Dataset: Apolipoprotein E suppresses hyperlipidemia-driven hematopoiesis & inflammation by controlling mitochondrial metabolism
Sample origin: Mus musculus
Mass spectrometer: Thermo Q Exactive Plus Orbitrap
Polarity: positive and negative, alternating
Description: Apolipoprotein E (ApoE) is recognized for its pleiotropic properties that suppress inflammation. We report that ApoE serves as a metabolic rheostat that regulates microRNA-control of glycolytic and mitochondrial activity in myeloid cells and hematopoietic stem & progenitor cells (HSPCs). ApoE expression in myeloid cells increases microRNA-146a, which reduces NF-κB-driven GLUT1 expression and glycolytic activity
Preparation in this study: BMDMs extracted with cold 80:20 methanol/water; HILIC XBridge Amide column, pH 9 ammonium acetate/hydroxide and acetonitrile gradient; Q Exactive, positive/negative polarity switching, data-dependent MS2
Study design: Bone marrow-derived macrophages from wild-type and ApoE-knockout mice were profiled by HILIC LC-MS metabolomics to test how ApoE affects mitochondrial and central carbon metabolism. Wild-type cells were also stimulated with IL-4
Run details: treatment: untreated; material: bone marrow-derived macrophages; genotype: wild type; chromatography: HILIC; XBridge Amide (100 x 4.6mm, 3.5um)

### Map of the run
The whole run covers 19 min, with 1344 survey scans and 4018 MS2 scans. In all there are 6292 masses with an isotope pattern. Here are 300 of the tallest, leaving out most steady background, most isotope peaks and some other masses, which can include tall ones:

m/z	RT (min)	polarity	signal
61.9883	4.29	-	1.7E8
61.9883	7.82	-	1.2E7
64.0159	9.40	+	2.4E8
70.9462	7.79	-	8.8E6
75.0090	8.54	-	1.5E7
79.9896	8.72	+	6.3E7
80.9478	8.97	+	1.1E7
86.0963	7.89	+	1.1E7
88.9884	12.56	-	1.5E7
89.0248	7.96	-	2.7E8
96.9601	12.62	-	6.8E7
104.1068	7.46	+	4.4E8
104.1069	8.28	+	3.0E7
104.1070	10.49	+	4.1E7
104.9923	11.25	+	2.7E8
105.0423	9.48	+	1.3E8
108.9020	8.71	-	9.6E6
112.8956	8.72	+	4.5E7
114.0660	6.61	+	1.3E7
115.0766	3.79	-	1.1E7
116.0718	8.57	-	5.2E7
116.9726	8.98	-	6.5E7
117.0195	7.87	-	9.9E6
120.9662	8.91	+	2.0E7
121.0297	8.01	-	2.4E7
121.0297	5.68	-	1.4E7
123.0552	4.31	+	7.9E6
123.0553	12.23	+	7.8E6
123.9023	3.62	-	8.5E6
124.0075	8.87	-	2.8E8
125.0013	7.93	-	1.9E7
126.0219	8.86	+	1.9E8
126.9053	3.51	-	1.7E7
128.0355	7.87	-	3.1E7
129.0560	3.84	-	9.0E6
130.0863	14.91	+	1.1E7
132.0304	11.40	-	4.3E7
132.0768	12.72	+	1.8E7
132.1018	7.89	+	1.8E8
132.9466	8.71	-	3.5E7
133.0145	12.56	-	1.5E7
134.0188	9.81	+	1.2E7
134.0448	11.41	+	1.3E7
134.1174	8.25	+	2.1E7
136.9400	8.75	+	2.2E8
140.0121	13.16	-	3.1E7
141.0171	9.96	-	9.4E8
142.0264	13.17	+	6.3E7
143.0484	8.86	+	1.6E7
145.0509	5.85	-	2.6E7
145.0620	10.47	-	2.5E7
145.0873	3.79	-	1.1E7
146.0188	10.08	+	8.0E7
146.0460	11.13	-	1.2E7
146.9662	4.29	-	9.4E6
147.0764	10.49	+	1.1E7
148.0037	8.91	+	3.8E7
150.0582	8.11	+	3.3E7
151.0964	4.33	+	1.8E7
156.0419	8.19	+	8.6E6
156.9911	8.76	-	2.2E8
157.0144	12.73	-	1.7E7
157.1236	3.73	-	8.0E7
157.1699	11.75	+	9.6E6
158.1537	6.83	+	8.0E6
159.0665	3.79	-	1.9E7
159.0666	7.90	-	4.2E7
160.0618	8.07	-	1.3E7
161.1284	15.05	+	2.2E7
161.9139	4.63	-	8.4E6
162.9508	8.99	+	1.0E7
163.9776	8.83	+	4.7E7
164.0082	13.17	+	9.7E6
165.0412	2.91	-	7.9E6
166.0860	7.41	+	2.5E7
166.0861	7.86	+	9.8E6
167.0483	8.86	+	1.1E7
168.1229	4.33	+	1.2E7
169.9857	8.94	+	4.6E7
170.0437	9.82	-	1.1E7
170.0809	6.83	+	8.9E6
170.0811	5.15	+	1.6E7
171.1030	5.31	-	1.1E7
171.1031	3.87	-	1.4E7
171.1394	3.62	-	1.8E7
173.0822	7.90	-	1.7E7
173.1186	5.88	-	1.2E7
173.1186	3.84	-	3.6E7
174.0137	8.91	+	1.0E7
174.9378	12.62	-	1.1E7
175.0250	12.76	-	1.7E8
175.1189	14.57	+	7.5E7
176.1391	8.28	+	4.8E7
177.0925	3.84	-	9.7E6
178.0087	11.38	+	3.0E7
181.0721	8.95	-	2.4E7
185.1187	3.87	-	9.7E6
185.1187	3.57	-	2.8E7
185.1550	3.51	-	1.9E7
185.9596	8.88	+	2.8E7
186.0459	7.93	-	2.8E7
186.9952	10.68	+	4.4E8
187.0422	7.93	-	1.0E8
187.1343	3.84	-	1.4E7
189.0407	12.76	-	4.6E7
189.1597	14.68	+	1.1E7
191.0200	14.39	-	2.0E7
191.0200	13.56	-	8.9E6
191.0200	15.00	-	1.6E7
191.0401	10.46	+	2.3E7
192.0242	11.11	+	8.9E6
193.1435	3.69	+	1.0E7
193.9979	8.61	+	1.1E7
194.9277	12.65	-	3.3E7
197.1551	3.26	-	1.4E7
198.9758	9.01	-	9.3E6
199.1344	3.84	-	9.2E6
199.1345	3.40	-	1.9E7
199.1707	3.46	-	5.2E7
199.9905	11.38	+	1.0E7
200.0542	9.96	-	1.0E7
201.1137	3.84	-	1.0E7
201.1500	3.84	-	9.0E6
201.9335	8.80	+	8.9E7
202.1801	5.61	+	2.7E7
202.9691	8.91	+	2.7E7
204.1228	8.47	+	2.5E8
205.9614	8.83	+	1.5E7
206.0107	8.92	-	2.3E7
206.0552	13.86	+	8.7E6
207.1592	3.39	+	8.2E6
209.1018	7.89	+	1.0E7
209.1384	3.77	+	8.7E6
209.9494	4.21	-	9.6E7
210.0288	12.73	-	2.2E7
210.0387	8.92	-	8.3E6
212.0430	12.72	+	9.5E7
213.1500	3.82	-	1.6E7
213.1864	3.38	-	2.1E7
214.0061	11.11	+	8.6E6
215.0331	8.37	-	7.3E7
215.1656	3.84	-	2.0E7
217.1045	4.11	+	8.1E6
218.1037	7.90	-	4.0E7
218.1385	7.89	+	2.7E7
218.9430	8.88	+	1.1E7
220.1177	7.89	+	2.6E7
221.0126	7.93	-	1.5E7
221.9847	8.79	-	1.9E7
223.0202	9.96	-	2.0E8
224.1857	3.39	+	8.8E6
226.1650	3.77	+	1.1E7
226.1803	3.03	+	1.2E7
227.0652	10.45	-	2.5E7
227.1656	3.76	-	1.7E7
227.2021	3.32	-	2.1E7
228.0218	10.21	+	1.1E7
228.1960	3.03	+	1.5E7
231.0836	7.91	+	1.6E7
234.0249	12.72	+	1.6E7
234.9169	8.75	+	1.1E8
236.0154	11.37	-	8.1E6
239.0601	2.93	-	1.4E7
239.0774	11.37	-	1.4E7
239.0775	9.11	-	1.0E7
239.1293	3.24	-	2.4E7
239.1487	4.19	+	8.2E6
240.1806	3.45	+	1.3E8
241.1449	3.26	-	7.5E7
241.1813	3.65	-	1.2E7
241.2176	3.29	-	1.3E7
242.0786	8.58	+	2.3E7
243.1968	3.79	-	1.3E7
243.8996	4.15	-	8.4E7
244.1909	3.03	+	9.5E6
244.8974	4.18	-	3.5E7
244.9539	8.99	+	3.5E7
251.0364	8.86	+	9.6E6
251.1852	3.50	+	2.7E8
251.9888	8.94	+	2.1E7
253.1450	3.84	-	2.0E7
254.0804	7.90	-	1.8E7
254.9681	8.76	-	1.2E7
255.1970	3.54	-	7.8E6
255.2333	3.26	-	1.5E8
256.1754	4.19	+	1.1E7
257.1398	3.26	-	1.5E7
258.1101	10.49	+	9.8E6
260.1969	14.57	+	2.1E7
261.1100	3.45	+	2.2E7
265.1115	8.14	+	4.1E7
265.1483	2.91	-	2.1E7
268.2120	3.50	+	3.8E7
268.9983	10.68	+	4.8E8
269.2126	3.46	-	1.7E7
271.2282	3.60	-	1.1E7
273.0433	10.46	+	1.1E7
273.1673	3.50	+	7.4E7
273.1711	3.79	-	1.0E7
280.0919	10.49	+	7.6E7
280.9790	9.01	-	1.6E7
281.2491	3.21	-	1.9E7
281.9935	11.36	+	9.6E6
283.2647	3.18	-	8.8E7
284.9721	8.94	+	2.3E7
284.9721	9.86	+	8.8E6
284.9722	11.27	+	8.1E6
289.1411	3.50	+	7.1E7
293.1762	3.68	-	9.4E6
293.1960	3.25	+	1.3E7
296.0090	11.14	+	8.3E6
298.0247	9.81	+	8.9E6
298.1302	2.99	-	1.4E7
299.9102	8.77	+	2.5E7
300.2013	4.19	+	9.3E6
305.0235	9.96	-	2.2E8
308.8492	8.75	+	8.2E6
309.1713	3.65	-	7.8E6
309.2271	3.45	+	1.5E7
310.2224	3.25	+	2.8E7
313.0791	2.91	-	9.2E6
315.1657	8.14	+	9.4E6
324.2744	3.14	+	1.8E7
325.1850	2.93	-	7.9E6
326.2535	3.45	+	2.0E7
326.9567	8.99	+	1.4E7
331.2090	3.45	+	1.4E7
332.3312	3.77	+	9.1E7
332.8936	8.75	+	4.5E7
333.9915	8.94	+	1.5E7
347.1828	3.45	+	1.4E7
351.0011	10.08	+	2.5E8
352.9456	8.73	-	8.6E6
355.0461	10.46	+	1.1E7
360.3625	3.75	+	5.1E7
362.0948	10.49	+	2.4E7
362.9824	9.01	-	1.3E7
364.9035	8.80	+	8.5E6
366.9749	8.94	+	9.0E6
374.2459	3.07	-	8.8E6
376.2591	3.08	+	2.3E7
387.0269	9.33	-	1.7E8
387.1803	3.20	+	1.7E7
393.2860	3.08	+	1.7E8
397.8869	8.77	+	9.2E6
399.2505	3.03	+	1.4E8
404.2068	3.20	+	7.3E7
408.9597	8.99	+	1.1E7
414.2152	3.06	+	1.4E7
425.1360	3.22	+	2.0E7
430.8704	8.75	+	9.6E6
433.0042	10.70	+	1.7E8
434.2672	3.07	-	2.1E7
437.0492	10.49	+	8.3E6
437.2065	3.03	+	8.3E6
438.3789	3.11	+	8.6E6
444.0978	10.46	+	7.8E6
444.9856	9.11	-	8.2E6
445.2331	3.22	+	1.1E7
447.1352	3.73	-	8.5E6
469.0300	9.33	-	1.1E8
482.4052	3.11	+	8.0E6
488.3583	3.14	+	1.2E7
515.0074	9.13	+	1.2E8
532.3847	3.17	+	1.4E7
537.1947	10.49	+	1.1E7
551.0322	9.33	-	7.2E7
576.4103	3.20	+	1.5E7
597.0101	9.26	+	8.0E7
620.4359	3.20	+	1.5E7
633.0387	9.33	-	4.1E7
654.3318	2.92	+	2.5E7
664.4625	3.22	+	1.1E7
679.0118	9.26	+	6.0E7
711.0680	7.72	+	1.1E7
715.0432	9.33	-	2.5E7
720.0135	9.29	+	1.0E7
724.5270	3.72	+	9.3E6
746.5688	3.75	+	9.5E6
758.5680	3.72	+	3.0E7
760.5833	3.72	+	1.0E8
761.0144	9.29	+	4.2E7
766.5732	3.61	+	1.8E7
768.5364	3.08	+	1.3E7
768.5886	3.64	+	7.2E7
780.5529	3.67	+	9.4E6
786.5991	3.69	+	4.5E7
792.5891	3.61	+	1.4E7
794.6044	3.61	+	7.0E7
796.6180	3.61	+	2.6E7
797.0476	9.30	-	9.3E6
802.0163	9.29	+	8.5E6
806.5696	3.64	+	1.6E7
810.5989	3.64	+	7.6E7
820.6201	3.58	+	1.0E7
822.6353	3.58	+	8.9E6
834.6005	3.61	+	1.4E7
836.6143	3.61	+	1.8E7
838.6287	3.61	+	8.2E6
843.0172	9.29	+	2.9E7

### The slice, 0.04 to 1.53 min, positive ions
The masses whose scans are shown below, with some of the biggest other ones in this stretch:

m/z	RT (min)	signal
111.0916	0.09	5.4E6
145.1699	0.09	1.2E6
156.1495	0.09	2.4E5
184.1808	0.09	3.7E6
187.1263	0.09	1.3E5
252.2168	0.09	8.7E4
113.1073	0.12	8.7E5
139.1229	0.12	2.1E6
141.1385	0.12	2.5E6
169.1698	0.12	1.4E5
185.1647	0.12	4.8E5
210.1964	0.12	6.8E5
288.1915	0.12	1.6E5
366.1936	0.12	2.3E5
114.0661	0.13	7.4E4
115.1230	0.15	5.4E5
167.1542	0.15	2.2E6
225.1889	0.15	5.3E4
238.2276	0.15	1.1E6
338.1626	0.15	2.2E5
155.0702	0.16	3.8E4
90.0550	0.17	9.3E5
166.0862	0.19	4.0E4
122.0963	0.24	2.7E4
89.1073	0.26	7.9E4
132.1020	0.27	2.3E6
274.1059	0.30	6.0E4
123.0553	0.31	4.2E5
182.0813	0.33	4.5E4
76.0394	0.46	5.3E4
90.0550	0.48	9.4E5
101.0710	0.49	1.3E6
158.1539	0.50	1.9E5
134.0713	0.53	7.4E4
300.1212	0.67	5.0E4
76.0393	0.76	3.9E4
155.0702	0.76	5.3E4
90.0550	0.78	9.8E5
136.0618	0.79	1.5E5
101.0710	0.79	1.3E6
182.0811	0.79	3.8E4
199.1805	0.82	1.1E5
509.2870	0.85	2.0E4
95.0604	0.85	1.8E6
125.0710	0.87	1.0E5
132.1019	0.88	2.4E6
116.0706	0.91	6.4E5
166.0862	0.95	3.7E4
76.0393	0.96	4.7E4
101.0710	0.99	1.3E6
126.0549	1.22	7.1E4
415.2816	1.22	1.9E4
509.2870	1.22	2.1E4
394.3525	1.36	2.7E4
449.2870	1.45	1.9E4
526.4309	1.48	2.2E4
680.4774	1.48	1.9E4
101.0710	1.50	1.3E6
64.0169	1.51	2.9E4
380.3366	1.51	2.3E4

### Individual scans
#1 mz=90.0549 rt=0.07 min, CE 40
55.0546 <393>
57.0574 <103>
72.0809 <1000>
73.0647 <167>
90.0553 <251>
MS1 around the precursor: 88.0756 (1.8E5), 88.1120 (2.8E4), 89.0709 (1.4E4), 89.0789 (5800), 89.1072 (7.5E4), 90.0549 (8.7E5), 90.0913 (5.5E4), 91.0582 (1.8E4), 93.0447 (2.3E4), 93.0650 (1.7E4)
Composition C3H8NO2+; not identified further. Much of the strong signal is not assigned to this ion.

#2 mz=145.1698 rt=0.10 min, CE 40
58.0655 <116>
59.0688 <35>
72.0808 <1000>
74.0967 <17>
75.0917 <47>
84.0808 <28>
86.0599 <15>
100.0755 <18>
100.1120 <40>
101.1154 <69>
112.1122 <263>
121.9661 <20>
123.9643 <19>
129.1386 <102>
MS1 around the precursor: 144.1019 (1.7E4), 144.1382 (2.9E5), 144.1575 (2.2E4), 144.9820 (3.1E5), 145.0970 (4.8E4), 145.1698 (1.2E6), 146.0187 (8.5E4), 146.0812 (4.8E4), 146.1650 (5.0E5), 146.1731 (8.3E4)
Composition C8H21N2+; not identified further.
Peak formulas, by exact mass: 58.0655 = C3H8N+ loss of C5H13N; 72.0808 = C4H10N+ loss of C4H11N; 75.0917 = C3H11N2+ loss of C5H10; 100.1120 = C6H14N+ loss of C2H7N; 129.1386 = C7H17N2+ loss of CH4

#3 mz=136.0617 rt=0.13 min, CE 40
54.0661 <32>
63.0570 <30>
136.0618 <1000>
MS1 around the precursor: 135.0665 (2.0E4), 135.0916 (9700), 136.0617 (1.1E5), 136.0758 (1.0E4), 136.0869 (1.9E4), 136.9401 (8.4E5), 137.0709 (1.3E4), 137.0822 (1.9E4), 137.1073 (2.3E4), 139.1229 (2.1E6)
Composition C5H6N5+; not identified further. This scan alone may not settle the call.

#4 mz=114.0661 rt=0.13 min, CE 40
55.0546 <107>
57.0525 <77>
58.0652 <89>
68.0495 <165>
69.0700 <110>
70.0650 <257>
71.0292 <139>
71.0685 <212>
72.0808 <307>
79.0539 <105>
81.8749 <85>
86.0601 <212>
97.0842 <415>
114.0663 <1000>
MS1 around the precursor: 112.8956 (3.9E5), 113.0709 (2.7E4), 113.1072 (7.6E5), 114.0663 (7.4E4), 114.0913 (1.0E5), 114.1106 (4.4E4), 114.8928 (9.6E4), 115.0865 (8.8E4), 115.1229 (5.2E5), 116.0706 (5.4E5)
Composition C4H8N3O+; not identified further. This scan alone may not settle the call. The spectrum may be mixed.

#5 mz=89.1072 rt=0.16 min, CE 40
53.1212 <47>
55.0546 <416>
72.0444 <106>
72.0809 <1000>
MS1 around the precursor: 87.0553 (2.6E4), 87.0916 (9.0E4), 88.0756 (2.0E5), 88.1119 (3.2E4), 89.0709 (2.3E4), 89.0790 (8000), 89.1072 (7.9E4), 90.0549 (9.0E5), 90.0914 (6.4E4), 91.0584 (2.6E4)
Ion C4H13N2+, likely [M+H]+ of C4H12N2; structure open. Class: Organonitrogen compounds.
Peak formulas, by exact mass: 72.0809 = C4H10N+ loss of NH3
Possible structures for C4H12N2 [M+H]+ (probability): Putrescine, NCCCCN (36%); butane-1,3-diamine, CC(N)CCN (5%); 1,2-diamino-2-methylpropane, CC(C)(N)CN (4%); butane-1,2-diamine, CCC(N)CN (4%); not listed (51%)

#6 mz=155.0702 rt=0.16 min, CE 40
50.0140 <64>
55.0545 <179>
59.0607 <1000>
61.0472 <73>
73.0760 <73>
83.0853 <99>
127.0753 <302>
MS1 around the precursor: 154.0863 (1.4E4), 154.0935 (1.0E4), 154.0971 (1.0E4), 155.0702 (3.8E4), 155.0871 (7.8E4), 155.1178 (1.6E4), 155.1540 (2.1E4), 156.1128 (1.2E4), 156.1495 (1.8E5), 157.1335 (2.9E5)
Ion formula probably C8H11O3+. Much of the strong signal is not assigned to this ion. The spectrum may be mixed.

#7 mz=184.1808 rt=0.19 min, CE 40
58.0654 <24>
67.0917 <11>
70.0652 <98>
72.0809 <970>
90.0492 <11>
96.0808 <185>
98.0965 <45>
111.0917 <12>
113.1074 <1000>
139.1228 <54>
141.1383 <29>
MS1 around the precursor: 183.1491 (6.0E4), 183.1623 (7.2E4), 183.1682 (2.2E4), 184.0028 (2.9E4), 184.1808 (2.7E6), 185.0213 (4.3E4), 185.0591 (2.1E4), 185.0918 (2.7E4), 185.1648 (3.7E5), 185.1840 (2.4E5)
Composition C10H22N3+; not identified further.
Peak formulas, by exact mass: 70.0652 = C4H8N+; 72.0809 = C4H10N+; 96.0808 = C6H10N+ loss of C4H12N2; 98.0965 = C6H12N+ loss of C4H10N2; 113.1074 = C6H13N2+ loss of C4H9N; 139.1228 = C8H15N2+ loss of C2H7N

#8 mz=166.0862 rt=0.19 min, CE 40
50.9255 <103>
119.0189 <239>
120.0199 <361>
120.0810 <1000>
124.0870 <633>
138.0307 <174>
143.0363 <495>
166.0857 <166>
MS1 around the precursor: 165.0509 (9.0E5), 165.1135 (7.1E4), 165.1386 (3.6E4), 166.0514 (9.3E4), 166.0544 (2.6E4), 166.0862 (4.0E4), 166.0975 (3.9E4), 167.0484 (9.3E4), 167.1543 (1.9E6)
Tentatively Phenylalanine, NC(Cc1ccccc1)C(=O)O (C9H11NO2, [M+H]+). The spectrum may be mixed.

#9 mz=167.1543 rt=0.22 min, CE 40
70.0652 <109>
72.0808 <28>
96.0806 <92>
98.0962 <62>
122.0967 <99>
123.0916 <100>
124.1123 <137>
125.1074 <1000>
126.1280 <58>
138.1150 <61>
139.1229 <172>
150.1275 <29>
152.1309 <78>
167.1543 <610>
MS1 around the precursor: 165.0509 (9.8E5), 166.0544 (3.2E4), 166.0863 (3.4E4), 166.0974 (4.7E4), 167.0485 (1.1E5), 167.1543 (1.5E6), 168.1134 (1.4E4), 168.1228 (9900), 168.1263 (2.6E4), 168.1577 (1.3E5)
Composition C10H19N2+; not identified further.
Peak formulas, by exact mass: 70.0652 = C4H8N+ loss of C6H11N; 96.0806 = C6H10N+ loss of C4H9N; 98.0962 = C6H12N+ loss of C4H7N; 122.0967 = C8H12N+ loss of C2H7N; 123.0916 = C7H11N2+ loss of C3H8; 124.1123 = C8H14N+ loss of C2H5N; 125.1074 = C7H13N2+ loss of C3H6; 126.1280 = C8H16N+ loss of C2H3N; 139.1229 = C8H15N2+ loss of C2H4; 167.1543 = C10H19N2+ precursor

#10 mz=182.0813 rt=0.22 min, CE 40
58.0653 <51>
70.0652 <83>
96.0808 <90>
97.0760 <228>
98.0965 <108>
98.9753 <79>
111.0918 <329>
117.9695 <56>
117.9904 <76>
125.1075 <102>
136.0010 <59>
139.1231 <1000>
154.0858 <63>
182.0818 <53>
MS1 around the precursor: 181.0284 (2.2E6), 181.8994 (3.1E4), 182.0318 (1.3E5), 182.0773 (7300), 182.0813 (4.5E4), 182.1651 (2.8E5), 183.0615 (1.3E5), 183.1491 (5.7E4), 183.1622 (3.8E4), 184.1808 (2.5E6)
Ion formula probably C9H12NO3+. This spectrum alone may not be enough to confirm it. Much of the strong signal is not assigned to this ion. The spectrum may be mixed.

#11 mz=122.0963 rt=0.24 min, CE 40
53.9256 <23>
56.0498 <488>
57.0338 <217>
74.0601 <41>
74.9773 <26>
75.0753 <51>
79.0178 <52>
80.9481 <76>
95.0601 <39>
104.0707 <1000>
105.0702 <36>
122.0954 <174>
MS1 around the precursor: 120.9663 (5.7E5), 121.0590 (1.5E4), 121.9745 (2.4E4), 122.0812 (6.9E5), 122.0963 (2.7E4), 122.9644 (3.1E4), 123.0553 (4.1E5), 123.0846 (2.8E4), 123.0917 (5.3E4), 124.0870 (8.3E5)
Composition C8H12N+; not identified further. The spectrum may be mixed.

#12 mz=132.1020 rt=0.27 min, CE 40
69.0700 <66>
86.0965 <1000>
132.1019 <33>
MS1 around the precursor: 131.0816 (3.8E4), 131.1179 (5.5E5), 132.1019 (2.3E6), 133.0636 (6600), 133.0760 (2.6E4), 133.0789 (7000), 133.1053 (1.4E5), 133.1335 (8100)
[M+H]+ of C6H13NO2; a weak lead is Isoleucine, CCC(C)C(N)C(=O)O or something close to it.
Peak formulas, by exact mass: 69.0700 = C5H9+ loss of CH5NO2; 86.0965 = C5H12N+ loss of CH2O2; 132.1019 = C6H14NO2+ precursor
Possible structures for C6H13NO2 [M+H]+ (probability): Isoleucine, CCC(C)C(N)C(=O)O (32%); Leucine, CC(C)CC(N)C(=O)O (9%); Norleucine, CCCCC(N)C(=O)O (3%); not listed (56%)

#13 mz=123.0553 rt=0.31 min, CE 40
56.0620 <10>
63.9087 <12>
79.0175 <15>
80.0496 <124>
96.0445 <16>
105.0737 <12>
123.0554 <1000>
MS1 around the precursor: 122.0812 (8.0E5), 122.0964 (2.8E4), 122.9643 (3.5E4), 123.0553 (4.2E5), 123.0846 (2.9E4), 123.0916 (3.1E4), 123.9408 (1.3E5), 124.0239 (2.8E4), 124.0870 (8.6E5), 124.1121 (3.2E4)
[M+H]+ of C6H6N2O; a weak lead is Nicotinamide, NC(=O)c1cccnc1 or something close to it.
Peak formulas, by exact mass: 79.0175 = C5H3O+ loss of CH4N2; 80.0496 = C5H6N+ loss of HNCO; 96.0445 = C5H6NO+ loss of HCN; 123.0554 = C6H7N2O+ precursor
Possible structures for C6H6N2O [M+H]+ (probability): Nicotinamide, NC(=O)c1cccnc1 (44%); Isonicotinamide, NC(=O)c1ccncc1 (3%); not listed (53%)

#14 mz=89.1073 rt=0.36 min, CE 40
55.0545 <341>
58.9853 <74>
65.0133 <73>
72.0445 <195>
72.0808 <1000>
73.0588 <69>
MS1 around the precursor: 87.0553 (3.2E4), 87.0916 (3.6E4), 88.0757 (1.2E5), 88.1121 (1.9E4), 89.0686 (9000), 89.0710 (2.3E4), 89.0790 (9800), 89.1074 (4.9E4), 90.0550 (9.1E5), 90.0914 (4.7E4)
Ion C4H13N2+, likely [M+H]+ of C4H12N2; structure open. Class: Organonitrogen compounds.
Peak formulas, by exact mass: 72.0808 = C4H10N+ loss of NH3
Possible structures for C4H12N2 [M+H]+ (probability): Putrescine, NCCCCN (36%); butane-1,3-diamine, CC(N)CCN (5%); 1,2-diamino-2-methylpropane, CC(C)(N)CN (4%); butane-1,2-diamine, CCC(N)CN (4%); not listed (51%)

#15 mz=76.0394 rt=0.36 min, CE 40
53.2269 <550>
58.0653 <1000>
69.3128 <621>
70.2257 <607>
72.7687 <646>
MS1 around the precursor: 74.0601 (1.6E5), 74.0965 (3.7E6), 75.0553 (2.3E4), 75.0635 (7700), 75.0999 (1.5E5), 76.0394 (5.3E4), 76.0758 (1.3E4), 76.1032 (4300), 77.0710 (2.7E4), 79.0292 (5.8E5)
Ion formula probably C2H6NO2+. This scan alone may not settle the call. Much of the strong signal is not assigned to this ion.

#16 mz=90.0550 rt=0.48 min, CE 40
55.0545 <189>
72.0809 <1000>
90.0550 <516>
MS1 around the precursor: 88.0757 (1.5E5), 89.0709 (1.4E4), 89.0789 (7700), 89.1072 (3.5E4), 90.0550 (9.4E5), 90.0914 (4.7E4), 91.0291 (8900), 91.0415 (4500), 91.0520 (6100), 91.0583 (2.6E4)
Composition C3H8NO2+; not identified further. Much of the strong signal is not assigned to this ion.

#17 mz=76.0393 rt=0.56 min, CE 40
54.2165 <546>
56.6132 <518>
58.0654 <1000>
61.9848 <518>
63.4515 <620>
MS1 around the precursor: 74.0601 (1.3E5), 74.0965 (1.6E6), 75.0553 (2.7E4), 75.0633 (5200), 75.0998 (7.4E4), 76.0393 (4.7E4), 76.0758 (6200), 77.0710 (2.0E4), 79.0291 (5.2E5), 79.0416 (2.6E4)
Ion formula probably C2H6NO2+. This scan alone may not settle the call. Much of the strong signal is not assigned to this ion.

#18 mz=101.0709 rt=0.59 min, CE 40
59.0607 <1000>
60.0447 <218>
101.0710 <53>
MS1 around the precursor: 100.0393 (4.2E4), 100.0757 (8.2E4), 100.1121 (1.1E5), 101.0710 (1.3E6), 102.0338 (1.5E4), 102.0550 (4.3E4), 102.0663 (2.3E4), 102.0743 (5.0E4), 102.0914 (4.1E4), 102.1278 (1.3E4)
Ion C4H9N2O+, likely [M+H]+ of C4H8N2O; structure open. Class: Carboxylic acids and derivatives.
Peak formulas, by exact mass: 59.0607 = C2H7N2+ loss of C2H2O; 60.0447 = C2H6NO+ loss of C2H3N; 101.0710 = C4H9N2O+ precursor
Possible structures for C4H8N2O [M+H]+ (probability): N-(methyliminomethyl)acetamide, CN=CNC(C)=O (8%); N-(1-aminoethylidene)acetamide, CC(=O)N=C(C)N (6%); not listed (86%)

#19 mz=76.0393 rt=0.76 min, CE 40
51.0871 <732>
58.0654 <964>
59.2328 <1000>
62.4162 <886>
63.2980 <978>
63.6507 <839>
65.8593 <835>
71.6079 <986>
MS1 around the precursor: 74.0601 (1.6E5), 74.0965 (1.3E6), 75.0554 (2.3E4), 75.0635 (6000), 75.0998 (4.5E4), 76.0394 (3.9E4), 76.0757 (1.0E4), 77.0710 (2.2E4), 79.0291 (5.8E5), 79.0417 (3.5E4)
Ion formula probably C2H6NO2+. This scan alone may not settle the call. Much of the strong signal is not assigned to this ion.

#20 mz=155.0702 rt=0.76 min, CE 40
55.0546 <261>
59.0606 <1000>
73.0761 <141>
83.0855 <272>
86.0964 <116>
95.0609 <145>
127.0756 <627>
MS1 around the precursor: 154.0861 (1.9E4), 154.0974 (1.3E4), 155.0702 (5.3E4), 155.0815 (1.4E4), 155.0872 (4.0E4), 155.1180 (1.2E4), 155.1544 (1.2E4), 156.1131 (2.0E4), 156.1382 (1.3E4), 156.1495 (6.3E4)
Losses from the precursor: CO to 127.0756. By mass alone: 127.0756 C7H11O2+, 95.0609 C5H7N2+, 83.0855 C6H11+, 73.0761 C3H9N2+, 59.0606 C2H7N2+, 55.0546 C4H7+. The spectrum may be mixed.

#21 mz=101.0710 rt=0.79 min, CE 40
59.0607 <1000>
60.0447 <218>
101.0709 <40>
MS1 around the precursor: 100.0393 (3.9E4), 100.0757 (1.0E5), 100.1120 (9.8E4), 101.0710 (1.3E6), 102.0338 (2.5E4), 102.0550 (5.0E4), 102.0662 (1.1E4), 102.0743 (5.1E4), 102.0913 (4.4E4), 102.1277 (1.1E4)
Ion C4H9N2O+, likely [M+H]+ of C4H8N2O; structure open.
Peak formulas, by exact mass: 59.0607 = C2H7N2+ loss of C2H2O; 60.0447 = C2H6NO+ loss of C2H3N; 101.0709 = C4H9N2O+ precursor
Possible structures for C4H8N2O [M+H]+ (probability): N-(methyliminomethyl)acetamide, CN=CNC(C)=O (8%); N-(1-aminoethylidene)acetamide, CC(=O)N=C(C)N (6%); not listed (86%)

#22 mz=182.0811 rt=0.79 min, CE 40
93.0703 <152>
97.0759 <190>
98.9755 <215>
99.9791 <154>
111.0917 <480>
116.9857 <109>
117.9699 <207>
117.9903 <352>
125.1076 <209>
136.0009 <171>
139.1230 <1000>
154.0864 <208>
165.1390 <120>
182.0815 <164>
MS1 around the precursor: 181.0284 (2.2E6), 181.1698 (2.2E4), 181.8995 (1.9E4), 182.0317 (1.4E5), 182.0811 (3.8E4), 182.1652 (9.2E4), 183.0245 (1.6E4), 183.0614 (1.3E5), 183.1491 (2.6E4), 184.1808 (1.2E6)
By mass alone: 154.0864 C8H12NO2+, 93.0703 C7H9+. The spectrum may be mixed.

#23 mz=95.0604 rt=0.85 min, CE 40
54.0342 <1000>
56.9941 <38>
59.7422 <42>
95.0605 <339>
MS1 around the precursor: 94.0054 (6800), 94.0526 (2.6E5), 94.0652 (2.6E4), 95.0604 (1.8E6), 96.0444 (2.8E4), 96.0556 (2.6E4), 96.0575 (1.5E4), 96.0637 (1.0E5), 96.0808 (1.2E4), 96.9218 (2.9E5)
Composition C5H7N2+; not identified further. This scan alone may not settle the call.
Peak formulas, by exact mass: 54.0342 = C3H4N+ loss of C2H3N; 95.0605 = C5H7N2+ precursor

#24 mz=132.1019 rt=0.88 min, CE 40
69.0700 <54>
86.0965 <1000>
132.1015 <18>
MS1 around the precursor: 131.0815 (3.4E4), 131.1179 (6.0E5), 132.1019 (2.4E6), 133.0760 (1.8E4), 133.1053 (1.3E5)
[M+H]+ of C6H13NO2; a weak lead is Isoleucine, CCC(C)C(N)C(=O)O or something close to it. Class: Carboxylic acids and derivatives.
Peak formulas, by exact mass: 69.0700 = C5H9+ loss of CH5NO2; 86.0965 = C5H12N+ loss of CH2O2; 132.1015 = C6H14NO2+ precursor
Possible structures for C6H13NO2 [M+H]+ (probability): Isoleucine, CCC(C)C(N)C(=O)O (32%); Leucine, CC(C)CC(N)C(=O)O (9%); Norleucine, CCCCC(N)C(=O)O (3%); not listed (56%)

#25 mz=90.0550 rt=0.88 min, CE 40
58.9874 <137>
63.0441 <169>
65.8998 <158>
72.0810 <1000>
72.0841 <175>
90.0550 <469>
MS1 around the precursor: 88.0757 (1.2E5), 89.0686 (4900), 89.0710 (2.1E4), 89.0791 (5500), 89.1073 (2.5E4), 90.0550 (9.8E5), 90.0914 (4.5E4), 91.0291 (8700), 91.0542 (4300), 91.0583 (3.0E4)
Composition C3H8NO2+; not identified further. Much of the strong signal is not assigned to this ion.

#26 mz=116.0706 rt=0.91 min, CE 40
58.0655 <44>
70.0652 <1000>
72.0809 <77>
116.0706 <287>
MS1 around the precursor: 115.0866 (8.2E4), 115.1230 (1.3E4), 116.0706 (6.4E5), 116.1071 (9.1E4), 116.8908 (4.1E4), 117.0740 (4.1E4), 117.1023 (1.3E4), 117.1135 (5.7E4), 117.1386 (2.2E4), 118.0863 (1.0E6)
Ion C5H10NO2+, likely [M+H]+ of C5H9NO2; structure open. Class: Carboxylic acids and derivatives.
Peak formulas, by exact mass: 58.0655 = C3H8N+ loss of C2H2O2; 70.0652 = C4H8N+ loss of CH2O2; 72.0809 = C4H10N+ loss of CO2; 116.0706 = C5H10NO2+ precursor
Possible structures for C5H9NO2 [M+H]+ (probability): Proline, O=C(O)C1CCCN1 (36%); Allylglycine, C=CCC(N)C(=O)O (4%); 3-amino-4,4-dimethyloxetan-2-one, CC1(C)OC(=O)C1N (3%); not listed (57%)

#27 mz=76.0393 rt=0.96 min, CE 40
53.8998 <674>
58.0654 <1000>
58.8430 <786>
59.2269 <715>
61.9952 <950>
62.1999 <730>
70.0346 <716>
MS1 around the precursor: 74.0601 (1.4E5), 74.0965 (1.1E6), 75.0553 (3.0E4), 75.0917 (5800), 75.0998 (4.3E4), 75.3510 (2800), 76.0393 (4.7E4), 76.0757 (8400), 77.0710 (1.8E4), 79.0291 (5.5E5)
Composition C2H6NO2+; not identified further. Much of the strong signal is not assigned to this ion.

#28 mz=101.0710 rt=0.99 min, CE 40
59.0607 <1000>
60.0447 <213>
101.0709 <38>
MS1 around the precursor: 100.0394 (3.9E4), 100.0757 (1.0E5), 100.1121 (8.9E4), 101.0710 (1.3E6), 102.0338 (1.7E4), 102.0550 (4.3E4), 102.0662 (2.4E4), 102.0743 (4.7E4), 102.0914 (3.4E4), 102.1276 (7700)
Ion C4H9N2O+, likely [M+H]+ of C4H8N2O; structure open.
Peak formulas, by exact mass: 59.0607 = C2H7N2+ loss of C2H2O; 60.0447 = C2H6NO+ loss of C2H3N; 101.0709 = C4H9N2O+ precursor
Possible structures for C4H8N2O [M+H]+ (probability): N-(methyliminomethyl)acetamide, CN=CNC(C)=O (8%); N-(1-aminoethylidene)acetamide, CC(=O)N=C(C)N (6%); not listed (86%)

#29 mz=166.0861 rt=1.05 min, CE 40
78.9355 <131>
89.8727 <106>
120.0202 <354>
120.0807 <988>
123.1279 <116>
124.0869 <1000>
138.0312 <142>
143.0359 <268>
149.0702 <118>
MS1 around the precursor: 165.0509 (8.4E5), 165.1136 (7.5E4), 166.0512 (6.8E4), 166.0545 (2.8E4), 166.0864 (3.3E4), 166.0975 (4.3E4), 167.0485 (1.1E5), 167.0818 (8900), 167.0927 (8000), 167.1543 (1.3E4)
Composition C9H12NO2+; not identified further. This scan alone may not settle the call. The spectrum may be mixed.

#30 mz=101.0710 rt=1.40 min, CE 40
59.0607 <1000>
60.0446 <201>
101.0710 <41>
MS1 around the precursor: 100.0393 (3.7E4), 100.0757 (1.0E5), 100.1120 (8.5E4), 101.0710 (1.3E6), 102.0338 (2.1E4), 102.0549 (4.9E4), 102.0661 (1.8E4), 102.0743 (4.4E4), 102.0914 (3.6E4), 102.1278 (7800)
Ion C4H9N2O+, likely [M+H]+ of C4H8N2O; structure open. Class: Carboxylic acids and derivatives.
Peak formulas, by exact mass: 59.0607 = C2H7N2+ loss of C2H2O; 60.0446 = C2H6NO+ loss of C2H3N; 101.0710 = C4H9N2O+ precursor
Possible structures for C4H8N2O [M+H]+ (probability): N-(methyliminomethyl)acetamide, CN=CNC(C)=O (8%); N-(1-aminoethylidene)acetamide, CC(=O)N=C(C)N (6%); not listed (86%)

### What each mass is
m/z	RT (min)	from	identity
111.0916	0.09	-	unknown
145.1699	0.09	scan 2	C8H21N2+
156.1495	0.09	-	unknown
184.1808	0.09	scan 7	C10H22N3+
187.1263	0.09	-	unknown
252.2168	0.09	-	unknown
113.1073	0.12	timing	probably an in-source fragment of the molecule that gives 184.1808 (C10H22N3+)
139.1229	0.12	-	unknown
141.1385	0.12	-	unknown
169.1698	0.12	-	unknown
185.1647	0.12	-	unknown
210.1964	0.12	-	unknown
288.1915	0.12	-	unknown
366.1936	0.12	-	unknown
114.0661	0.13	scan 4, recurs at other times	probably C4H8N3O+ (the spectrum may be mixed) (perhaps background, or a peak's tail)
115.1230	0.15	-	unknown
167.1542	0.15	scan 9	C10H19N2+
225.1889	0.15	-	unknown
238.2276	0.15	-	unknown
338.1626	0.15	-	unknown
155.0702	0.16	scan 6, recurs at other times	tentatively C8H11O3+ (the spectrum may be mixed) (perhaps background, or a peak's tail)
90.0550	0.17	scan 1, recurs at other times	probably C3H8NO2+ (the spectrum may be mixed) (perhaps background, or a peak's tail)
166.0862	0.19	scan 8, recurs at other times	tentatively Phenylalanine, C9H11NO2 [M+H]+ (the spectrum may be mixed) (perhaps background, or a peak's tail)
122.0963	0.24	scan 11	probably C8H12N+ (the spectrum may be mixed)
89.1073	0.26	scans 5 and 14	probably C4H12N2 [M+H]+
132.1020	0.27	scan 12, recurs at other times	tentatively Isoleucine or an isomer, C6H13NO2 [M+H]+ (perhaps background, or a peak's tail)
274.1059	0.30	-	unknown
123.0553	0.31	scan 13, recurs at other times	tentatively Nicotinamide or an isomer, C6H6N2O [M+H]+ (perhaps background, or a peak's tail)
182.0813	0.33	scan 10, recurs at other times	tentatively C9H12NO3+ (the spectrum may be mixed) (perhaps background, or a peak's tail)
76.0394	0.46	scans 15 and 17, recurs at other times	tentatively C2H6NO2+ (the spectrum may be mixed) (perhaps background, or a peak's tail)
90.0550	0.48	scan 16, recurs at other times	probably C3H8NO2+ (the spectrum may be mixed) (perhaps background, or a peak's tail)
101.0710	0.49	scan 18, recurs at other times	probably C4H8N2O [M+H]+ (perhaps background, or a peak's tail)
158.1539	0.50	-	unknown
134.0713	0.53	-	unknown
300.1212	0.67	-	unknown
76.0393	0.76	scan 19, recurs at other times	tentatively C2H6NO2+ (the spectrum may be mixed) (perhaps background, or a peak's tail)
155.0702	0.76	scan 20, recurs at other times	unknown (perhaps background, or a peak's tail)
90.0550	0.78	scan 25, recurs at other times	probably C3H8NO2+ (the spectrum may be mixed) (perhaps background, or a peak's tail)
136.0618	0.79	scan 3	probably C5H6N5+
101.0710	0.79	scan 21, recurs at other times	probably C4H8N2O [M+H]+ (perhaps background, or a peak's tail)
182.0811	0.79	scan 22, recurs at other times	unknown (perhaps background, or a peak's tail)
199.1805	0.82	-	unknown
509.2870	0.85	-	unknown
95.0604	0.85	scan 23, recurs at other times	probably C5H7N2+ (perhaps background, or a peak's tail)
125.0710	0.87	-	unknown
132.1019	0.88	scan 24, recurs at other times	tentatively Isoleucine or an isomer, C6H13NO2 [M+H]+ (perhaps background, or a peak's tail)
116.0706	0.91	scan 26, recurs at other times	probably C5H9NO2 [M+H]+ (perhaps background, or a peak's tail)
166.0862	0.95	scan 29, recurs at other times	probably C9H12NO2+ (the spectrum may be mixed) (perhaps background, or a peak's tail)
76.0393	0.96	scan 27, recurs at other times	probably C2H6NO2+ (the spectrum may be mixed) (perhaps background, or a peak's tail)
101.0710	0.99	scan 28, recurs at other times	probably C4H8N2O [M+H]+ (perhaps background, or a peak's tail)
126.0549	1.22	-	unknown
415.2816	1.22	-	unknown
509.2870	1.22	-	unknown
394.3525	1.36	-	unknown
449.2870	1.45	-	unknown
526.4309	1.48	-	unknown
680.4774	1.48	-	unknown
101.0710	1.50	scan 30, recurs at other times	probably C4H8N2O [M+H]+ (perhaps background, or a peak's tail)
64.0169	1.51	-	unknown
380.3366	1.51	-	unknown